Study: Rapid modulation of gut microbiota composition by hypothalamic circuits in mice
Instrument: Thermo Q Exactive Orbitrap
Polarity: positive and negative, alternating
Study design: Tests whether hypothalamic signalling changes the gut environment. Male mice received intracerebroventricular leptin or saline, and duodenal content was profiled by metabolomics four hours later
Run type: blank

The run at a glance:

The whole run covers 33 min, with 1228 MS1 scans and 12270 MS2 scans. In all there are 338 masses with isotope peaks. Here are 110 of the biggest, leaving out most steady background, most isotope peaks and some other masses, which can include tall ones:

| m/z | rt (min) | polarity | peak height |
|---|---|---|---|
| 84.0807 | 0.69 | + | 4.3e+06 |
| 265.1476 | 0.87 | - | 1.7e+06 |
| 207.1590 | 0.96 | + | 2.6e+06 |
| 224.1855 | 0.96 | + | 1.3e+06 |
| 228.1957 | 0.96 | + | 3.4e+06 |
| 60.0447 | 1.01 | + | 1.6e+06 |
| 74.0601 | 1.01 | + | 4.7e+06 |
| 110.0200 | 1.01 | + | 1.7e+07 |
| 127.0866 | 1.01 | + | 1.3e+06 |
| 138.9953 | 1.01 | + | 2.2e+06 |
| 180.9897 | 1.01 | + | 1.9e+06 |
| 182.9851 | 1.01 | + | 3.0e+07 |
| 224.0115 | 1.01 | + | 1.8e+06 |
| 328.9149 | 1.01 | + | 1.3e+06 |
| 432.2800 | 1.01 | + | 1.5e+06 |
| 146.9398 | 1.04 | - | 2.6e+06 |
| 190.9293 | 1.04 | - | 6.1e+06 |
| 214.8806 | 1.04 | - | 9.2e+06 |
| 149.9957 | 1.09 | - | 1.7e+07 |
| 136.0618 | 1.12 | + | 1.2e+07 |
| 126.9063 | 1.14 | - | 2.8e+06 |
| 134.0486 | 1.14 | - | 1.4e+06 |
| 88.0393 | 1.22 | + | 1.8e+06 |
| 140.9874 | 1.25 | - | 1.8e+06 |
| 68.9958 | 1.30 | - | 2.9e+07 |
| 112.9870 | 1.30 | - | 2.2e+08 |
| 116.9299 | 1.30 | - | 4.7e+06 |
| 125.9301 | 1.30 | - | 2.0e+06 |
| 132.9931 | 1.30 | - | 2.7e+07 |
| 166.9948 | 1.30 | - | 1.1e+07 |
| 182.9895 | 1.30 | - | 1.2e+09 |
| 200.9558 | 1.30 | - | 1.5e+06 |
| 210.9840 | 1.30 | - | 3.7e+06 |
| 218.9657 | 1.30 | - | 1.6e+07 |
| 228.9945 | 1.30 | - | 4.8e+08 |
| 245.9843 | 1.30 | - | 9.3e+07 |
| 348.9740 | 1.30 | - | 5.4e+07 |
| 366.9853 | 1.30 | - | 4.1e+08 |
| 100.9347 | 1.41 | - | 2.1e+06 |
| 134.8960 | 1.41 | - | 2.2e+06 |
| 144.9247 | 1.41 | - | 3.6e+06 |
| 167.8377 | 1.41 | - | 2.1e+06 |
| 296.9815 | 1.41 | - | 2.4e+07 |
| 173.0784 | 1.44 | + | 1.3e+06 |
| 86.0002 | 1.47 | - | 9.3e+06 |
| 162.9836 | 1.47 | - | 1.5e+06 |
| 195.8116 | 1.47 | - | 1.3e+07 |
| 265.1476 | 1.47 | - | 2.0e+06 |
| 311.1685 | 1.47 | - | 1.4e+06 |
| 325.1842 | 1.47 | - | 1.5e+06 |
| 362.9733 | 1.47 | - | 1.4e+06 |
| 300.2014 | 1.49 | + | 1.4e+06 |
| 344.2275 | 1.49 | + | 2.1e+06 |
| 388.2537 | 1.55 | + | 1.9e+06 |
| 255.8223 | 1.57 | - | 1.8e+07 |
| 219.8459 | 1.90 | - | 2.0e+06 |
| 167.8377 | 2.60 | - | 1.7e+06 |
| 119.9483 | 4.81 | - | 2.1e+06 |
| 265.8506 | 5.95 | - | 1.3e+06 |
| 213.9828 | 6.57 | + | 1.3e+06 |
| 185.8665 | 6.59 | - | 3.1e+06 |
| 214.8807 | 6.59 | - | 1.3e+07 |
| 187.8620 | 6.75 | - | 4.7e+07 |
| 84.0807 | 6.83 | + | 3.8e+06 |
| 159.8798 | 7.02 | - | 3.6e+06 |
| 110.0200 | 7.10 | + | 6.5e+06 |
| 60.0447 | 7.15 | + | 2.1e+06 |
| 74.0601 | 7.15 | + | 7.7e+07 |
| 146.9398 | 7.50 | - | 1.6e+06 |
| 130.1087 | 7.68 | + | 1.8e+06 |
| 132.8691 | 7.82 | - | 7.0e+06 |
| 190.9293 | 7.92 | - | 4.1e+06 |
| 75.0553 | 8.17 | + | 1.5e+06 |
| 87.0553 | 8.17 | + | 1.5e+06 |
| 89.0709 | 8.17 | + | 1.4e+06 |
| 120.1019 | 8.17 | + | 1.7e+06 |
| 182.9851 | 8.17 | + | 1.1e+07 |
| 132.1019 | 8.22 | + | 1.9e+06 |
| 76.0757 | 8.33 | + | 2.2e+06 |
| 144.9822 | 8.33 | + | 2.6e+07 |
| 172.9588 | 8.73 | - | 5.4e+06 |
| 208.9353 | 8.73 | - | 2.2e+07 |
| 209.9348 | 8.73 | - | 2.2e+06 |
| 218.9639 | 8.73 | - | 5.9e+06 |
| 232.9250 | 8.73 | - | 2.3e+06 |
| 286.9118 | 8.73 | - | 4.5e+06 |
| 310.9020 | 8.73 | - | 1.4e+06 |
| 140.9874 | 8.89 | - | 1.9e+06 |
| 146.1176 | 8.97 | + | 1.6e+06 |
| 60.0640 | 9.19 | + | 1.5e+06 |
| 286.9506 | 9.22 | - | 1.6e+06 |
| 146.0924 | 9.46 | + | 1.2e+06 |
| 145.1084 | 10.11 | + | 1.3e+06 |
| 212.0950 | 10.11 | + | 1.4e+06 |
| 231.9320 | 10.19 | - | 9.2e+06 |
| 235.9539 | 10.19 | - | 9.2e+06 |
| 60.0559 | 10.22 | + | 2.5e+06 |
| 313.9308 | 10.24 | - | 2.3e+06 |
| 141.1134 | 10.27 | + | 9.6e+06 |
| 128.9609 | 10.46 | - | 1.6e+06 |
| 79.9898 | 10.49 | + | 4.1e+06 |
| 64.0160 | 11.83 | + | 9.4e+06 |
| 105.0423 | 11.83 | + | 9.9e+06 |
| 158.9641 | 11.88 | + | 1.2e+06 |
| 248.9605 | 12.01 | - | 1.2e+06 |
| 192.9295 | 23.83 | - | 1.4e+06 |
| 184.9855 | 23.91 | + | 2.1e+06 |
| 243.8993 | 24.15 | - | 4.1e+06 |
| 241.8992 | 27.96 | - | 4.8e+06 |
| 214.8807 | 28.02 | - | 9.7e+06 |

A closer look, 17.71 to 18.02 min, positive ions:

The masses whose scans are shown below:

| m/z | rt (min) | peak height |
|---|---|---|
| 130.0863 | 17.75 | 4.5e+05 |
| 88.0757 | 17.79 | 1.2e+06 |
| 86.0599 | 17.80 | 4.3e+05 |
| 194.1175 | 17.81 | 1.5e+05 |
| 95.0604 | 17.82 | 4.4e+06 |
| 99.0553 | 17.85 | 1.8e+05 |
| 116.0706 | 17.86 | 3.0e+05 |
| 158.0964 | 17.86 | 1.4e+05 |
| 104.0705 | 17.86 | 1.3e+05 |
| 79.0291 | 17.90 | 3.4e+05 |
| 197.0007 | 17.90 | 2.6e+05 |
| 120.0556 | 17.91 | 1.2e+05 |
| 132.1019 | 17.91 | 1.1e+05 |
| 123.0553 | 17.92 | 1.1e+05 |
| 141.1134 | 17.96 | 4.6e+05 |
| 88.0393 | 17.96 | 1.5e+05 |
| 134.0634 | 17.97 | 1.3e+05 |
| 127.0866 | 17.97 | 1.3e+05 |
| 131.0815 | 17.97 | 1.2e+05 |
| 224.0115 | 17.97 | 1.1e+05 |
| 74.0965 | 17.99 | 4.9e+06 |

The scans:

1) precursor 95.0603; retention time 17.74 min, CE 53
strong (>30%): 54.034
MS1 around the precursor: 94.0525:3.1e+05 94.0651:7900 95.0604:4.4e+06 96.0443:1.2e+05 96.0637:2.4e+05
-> The ion is C5H7N2+.

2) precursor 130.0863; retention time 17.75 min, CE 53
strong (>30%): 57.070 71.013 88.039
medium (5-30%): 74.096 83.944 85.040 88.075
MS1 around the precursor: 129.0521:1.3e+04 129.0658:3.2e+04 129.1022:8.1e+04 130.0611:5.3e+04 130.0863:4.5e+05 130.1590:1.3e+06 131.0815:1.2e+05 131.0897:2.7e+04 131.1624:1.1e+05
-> Ion C6H12NO2+, likely [M+H]+ of C6H11NO2; structure open.
Possible structures for C6H11NO2 [M+H]+ (probability): CC(C)NC(=O)C=CO (in silico) 0.09 | 3-propoxyprop-2-enamide, CCCOC=CC(N)=O 0.03 | 3-hydroxy-N-propylprop-2-enamide, CCCNC(=O)C=CO 0.03 | other 0.85

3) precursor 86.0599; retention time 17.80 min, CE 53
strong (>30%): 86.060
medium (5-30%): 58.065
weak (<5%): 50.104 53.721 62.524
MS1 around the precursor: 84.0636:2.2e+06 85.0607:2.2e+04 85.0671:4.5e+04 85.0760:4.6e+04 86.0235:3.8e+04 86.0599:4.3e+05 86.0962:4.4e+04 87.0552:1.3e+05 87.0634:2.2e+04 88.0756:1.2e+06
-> Precursor loses CO to 58.065. The ion is C4H8NO+. This scan alone may not settle the call.
Possible structures for C4H7NO [M+H]+ (probability): 1,3-dimethylaziridin-2-one, CC1C(=O)N1C 0.15 | 3-ethylaziridin-2-one, CCC1NC1=O 0.04 | other 0.81

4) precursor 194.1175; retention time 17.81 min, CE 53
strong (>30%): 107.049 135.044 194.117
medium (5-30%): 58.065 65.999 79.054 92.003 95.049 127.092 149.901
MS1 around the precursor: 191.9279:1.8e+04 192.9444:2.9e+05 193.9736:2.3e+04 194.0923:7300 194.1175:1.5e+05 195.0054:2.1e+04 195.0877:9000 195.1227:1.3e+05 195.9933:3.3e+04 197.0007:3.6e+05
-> Precursor loses C3H9N to 135.044. No formula scored well. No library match.

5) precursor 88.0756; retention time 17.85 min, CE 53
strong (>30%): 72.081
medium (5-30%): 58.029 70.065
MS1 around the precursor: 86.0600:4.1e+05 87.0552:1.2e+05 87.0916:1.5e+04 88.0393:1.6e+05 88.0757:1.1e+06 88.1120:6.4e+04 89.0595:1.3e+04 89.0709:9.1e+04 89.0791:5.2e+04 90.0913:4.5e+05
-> Precursor loses H2O to 70.065. Peaks explained: 70.065 C4H8N+, 58.029 C2H4NO+. Ion C4H10NO+, likely [M+H]+ of C4H9NO; structure open.

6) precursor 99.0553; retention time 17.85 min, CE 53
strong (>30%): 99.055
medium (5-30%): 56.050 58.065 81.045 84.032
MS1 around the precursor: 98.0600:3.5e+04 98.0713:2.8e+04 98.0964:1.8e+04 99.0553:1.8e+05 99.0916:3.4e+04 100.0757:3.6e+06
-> Precursor loses H2O to 81.045, HNCO to 56.050. Ion C4H7N2O+, likely [M+H]+ of C4H6N2O; structure open.

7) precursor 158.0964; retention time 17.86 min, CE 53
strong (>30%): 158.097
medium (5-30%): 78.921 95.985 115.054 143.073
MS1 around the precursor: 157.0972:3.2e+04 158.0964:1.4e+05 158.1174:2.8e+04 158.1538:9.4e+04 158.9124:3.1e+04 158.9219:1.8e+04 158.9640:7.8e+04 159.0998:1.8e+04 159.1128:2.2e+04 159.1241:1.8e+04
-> Ion C11H12N+, likely [M+H]+ of C11H11N; structure open. The spectrum may be mixed.
Possible structures (probability): 2,6-Dimethylquinoline, Cc1ccc2nc(C)ccc2c1 as [M+H]+ 0.26 | 2,7-dimethylquinoline, Cc1ccc2ccc(C)nc2c1 as [M+H]+ 0.05 | Cc1ccc2ccccc2[n+]1C as [M]+ 0.05 | other 0.64

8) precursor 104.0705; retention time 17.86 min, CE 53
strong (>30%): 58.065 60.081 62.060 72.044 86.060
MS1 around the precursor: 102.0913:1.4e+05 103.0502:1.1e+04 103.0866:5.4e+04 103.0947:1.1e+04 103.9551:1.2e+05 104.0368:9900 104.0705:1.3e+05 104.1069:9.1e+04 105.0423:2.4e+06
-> Precursor loses H2O to 86.060, C2H2O to 62.060, CO2 to 60.081, CH2O2 to 58.065. Ion C4H10NO2+, likely [M+H]+ of C4H9NO2; structure open. The spectrum may be mixed.

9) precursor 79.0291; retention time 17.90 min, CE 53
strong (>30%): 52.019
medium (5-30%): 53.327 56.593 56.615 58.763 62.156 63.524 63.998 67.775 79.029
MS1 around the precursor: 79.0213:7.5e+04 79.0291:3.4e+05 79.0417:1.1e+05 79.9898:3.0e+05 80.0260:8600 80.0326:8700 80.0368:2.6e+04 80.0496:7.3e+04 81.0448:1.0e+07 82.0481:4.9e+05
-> Precursor loses HCN to 52.019. Ion C4H3N2+, likely [M+H]+ of C4H2N2; structure open.
Possible structures for C4H2N2 [M+H]+ (probability): fumaronitrile, N#CC=CC#N 0.21 | other 0.79

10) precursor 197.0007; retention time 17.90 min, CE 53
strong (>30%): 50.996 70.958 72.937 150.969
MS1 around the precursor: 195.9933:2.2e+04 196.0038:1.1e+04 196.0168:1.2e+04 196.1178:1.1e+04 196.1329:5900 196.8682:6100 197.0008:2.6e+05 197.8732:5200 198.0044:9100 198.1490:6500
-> Likely inorganic or metal-containing ion.

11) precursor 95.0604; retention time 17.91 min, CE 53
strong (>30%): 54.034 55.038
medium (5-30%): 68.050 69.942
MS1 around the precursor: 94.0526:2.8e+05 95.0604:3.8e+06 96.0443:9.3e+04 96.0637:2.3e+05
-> Precursor loses HCN to 68.050. The ion is C5H7N2+. Some main peaks are unassigned, so the spectrum may be mixed.

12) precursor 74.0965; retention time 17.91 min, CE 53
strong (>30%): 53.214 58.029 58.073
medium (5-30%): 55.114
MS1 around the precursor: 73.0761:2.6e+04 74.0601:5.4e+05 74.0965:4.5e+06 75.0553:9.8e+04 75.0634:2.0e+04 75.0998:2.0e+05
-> Best ion formula, uncertain: C4H12N+. Some main peaks are unassigned, so the spectrum may be mixed.

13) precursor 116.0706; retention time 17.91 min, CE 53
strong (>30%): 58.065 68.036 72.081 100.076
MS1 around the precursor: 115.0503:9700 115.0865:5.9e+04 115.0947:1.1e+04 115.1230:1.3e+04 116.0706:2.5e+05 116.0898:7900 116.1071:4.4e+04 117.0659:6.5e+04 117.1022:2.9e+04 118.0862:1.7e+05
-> Precursor loses CO2 to 72.081. Assigned ions: 72.081 C4H10N+, 58.065 C3H8N+. Ion C5H10NO2+, likely [M+H]+ of C5H9NO2; structure open.

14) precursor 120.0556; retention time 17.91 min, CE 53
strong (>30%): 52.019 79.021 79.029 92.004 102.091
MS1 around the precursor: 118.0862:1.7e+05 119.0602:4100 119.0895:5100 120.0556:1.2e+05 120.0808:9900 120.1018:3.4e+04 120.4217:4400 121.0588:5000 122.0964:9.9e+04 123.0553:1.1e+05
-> Fragment formulas: 79.029 C4H3N2+, 52.019 C3H2N+. The ion is C6H6N3+.

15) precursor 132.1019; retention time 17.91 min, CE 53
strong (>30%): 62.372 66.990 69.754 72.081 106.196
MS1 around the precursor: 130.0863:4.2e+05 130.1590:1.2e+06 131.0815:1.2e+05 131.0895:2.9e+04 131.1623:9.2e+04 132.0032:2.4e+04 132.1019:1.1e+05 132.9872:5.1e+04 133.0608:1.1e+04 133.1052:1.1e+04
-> Precursor loses C2H4O2 to 72.081. The ion is C6H14NO2+. This scan alone may not settle the call. Some main peaks are unassigned, so the spectrum may be mixed.

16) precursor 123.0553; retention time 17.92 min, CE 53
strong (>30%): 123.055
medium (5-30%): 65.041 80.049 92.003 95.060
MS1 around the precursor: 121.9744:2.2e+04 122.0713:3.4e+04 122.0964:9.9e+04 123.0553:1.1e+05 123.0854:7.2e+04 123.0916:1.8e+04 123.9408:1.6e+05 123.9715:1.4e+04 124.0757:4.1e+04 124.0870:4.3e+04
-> Precursor loses CO to 95.060, HNCO to 80.049. Fragment formulas: 95.060 C5H7N2+, 80.049 C5H6N+. Ion C6H7N2O+, likely [M+H]+ of C6H6N2O; structure open.
Possible structures for C6H6N2O [M+H]+ (probability): Isonicotinamide, NC(=O)c1ccncc1 0.26 | 6,7-dihydro-[1,2]oxazolo[4,5-c]pyridine, C1=NCCc2oncc21 0.04 | other 0.70

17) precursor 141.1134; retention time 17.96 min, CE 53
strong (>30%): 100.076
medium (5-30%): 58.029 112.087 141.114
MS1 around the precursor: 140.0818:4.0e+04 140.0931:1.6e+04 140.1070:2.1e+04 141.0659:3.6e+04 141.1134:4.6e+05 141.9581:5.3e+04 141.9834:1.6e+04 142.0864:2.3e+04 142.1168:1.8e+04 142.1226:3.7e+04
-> The ion is C6H13N4+.

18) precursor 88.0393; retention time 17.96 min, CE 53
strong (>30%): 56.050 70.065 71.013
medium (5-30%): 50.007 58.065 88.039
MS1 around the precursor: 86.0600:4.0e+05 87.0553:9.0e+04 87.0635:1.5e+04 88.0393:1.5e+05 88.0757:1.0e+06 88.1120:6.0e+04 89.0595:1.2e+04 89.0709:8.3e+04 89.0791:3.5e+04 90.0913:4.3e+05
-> Precursor loses NH3 to 71.013. The ion is C3H6NO2+. The spectrum may be mixed.

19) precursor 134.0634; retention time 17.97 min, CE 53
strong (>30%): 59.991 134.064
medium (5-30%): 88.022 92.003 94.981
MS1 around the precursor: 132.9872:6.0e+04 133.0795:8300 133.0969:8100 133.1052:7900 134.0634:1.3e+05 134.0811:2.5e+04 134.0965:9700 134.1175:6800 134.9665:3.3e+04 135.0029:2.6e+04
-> Precursor loses C2H6O to 88.022. Ion C5H12NOS+, likely [M+H]+ of C5H11NOS; structure open.

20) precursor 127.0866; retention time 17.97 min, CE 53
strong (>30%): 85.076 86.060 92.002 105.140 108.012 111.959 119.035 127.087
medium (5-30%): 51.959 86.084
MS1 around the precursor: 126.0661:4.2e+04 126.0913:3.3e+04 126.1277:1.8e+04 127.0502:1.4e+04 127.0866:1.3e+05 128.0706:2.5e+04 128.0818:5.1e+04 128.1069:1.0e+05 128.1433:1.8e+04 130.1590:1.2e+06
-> Precursor loses C2H2O to 85.076. Assigned product ions: 86.060 C4H8NO+, 85.076 C4H9N2+. Best ion formula, uncertain: C6H11N2O+.

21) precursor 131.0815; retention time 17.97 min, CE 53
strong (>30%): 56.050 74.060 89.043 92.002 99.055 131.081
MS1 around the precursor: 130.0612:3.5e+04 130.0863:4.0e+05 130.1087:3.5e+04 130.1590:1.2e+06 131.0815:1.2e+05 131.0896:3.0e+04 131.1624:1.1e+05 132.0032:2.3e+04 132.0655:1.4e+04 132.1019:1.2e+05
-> Precursor loses CH4O to 99.055, C2H5NO2 to 56.050. Ion C5H11N2O2+, likely [M+H]+ of C5H10N2O2; structure open. The spectrum may be mixed.

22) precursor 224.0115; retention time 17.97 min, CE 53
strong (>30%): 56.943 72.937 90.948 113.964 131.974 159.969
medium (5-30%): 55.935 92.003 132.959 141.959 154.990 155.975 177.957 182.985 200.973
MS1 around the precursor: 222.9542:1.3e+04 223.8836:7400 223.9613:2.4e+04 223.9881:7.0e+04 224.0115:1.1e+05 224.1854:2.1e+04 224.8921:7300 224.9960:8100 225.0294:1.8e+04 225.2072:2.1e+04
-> Likely inorganic or metal-containing ion. The spectrum may be mixed.

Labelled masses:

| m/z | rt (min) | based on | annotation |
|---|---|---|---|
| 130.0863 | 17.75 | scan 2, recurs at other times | probably C6H11NO2 [M+H]+ (perhaps background, or a peak's tail) |
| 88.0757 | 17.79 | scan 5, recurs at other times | probably C4H9NO [M+H]+ (perhaps background, or a peak's tail) |
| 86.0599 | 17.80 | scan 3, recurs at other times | probably C4H8NO+ (perhaps background, or a peak's tail) |
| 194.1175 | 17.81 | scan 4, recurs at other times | no label (perhaps background, or a peak's tail) |
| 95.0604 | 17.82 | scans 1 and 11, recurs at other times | C5H7N2+ (perhaps background, or a peak's tail) |
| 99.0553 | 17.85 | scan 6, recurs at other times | probably C4H6N2O [M+H]+ (perhaps background, or a peak's tail) |
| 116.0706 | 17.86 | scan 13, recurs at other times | probably C5H9NO2 [M+H]+ (perhaps background, or a peak's tail) |
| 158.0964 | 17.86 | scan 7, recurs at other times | probably C11H11N [M+H]+ (the spectrum may be mixed) (perhaps background, or a peak's tail) |
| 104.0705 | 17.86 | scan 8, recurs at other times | probably C4H9NO2 [M+H]+ (the spectrum may be mixed) (perhaps background, or a peak's tail) |
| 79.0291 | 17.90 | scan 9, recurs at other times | probably C4H2N2 [M+H]+ (perhaps background, or a peak's tail) |
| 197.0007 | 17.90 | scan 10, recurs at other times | probably an inorganic or metal-containing ion (perhaps background, or a peak's tail) |
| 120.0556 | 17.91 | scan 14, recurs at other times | probably C6H6N3+ (perhaps background, or a peak's tail) |
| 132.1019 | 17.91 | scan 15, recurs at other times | probably C6H14NO2+ (the spectrum may be mixed) (perhaps background, or a peak's tail) |
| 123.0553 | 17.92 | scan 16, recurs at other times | probably C6H6N2O [M+H]+ (perhaps background, or a peak's tail) |
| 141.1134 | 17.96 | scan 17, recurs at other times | probably C6H13N4+ (perhaps background, or a peak's tail) |
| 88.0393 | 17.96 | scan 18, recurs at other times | probably C3H6NO2+ (the spectrum may be mixed) (perhaps background, or a peak's tail) |
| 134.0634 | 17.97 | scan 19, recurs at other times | probably C5H11NOS [M+H]+ (perhaps background, or a peak's tail) |
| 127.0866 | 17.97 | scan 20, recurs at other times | tentatively C6H11N2O+ (perhaps background, or a peak's tail) |
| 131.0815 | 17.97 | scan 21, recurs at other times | probably C5H10N2O2 [M+H]+ (the spectrum may be mixed) (perhaps background, or a peak's tail) |
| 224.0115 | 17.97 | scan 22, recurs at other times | probably an inorganic or metal-containing ion (perhaps background, or a peak's tail) |
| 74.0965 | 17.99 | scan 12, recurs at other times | tentatively C4H12N+ (the spectrum may be mixed) (perhaps background, or a peak's tail) |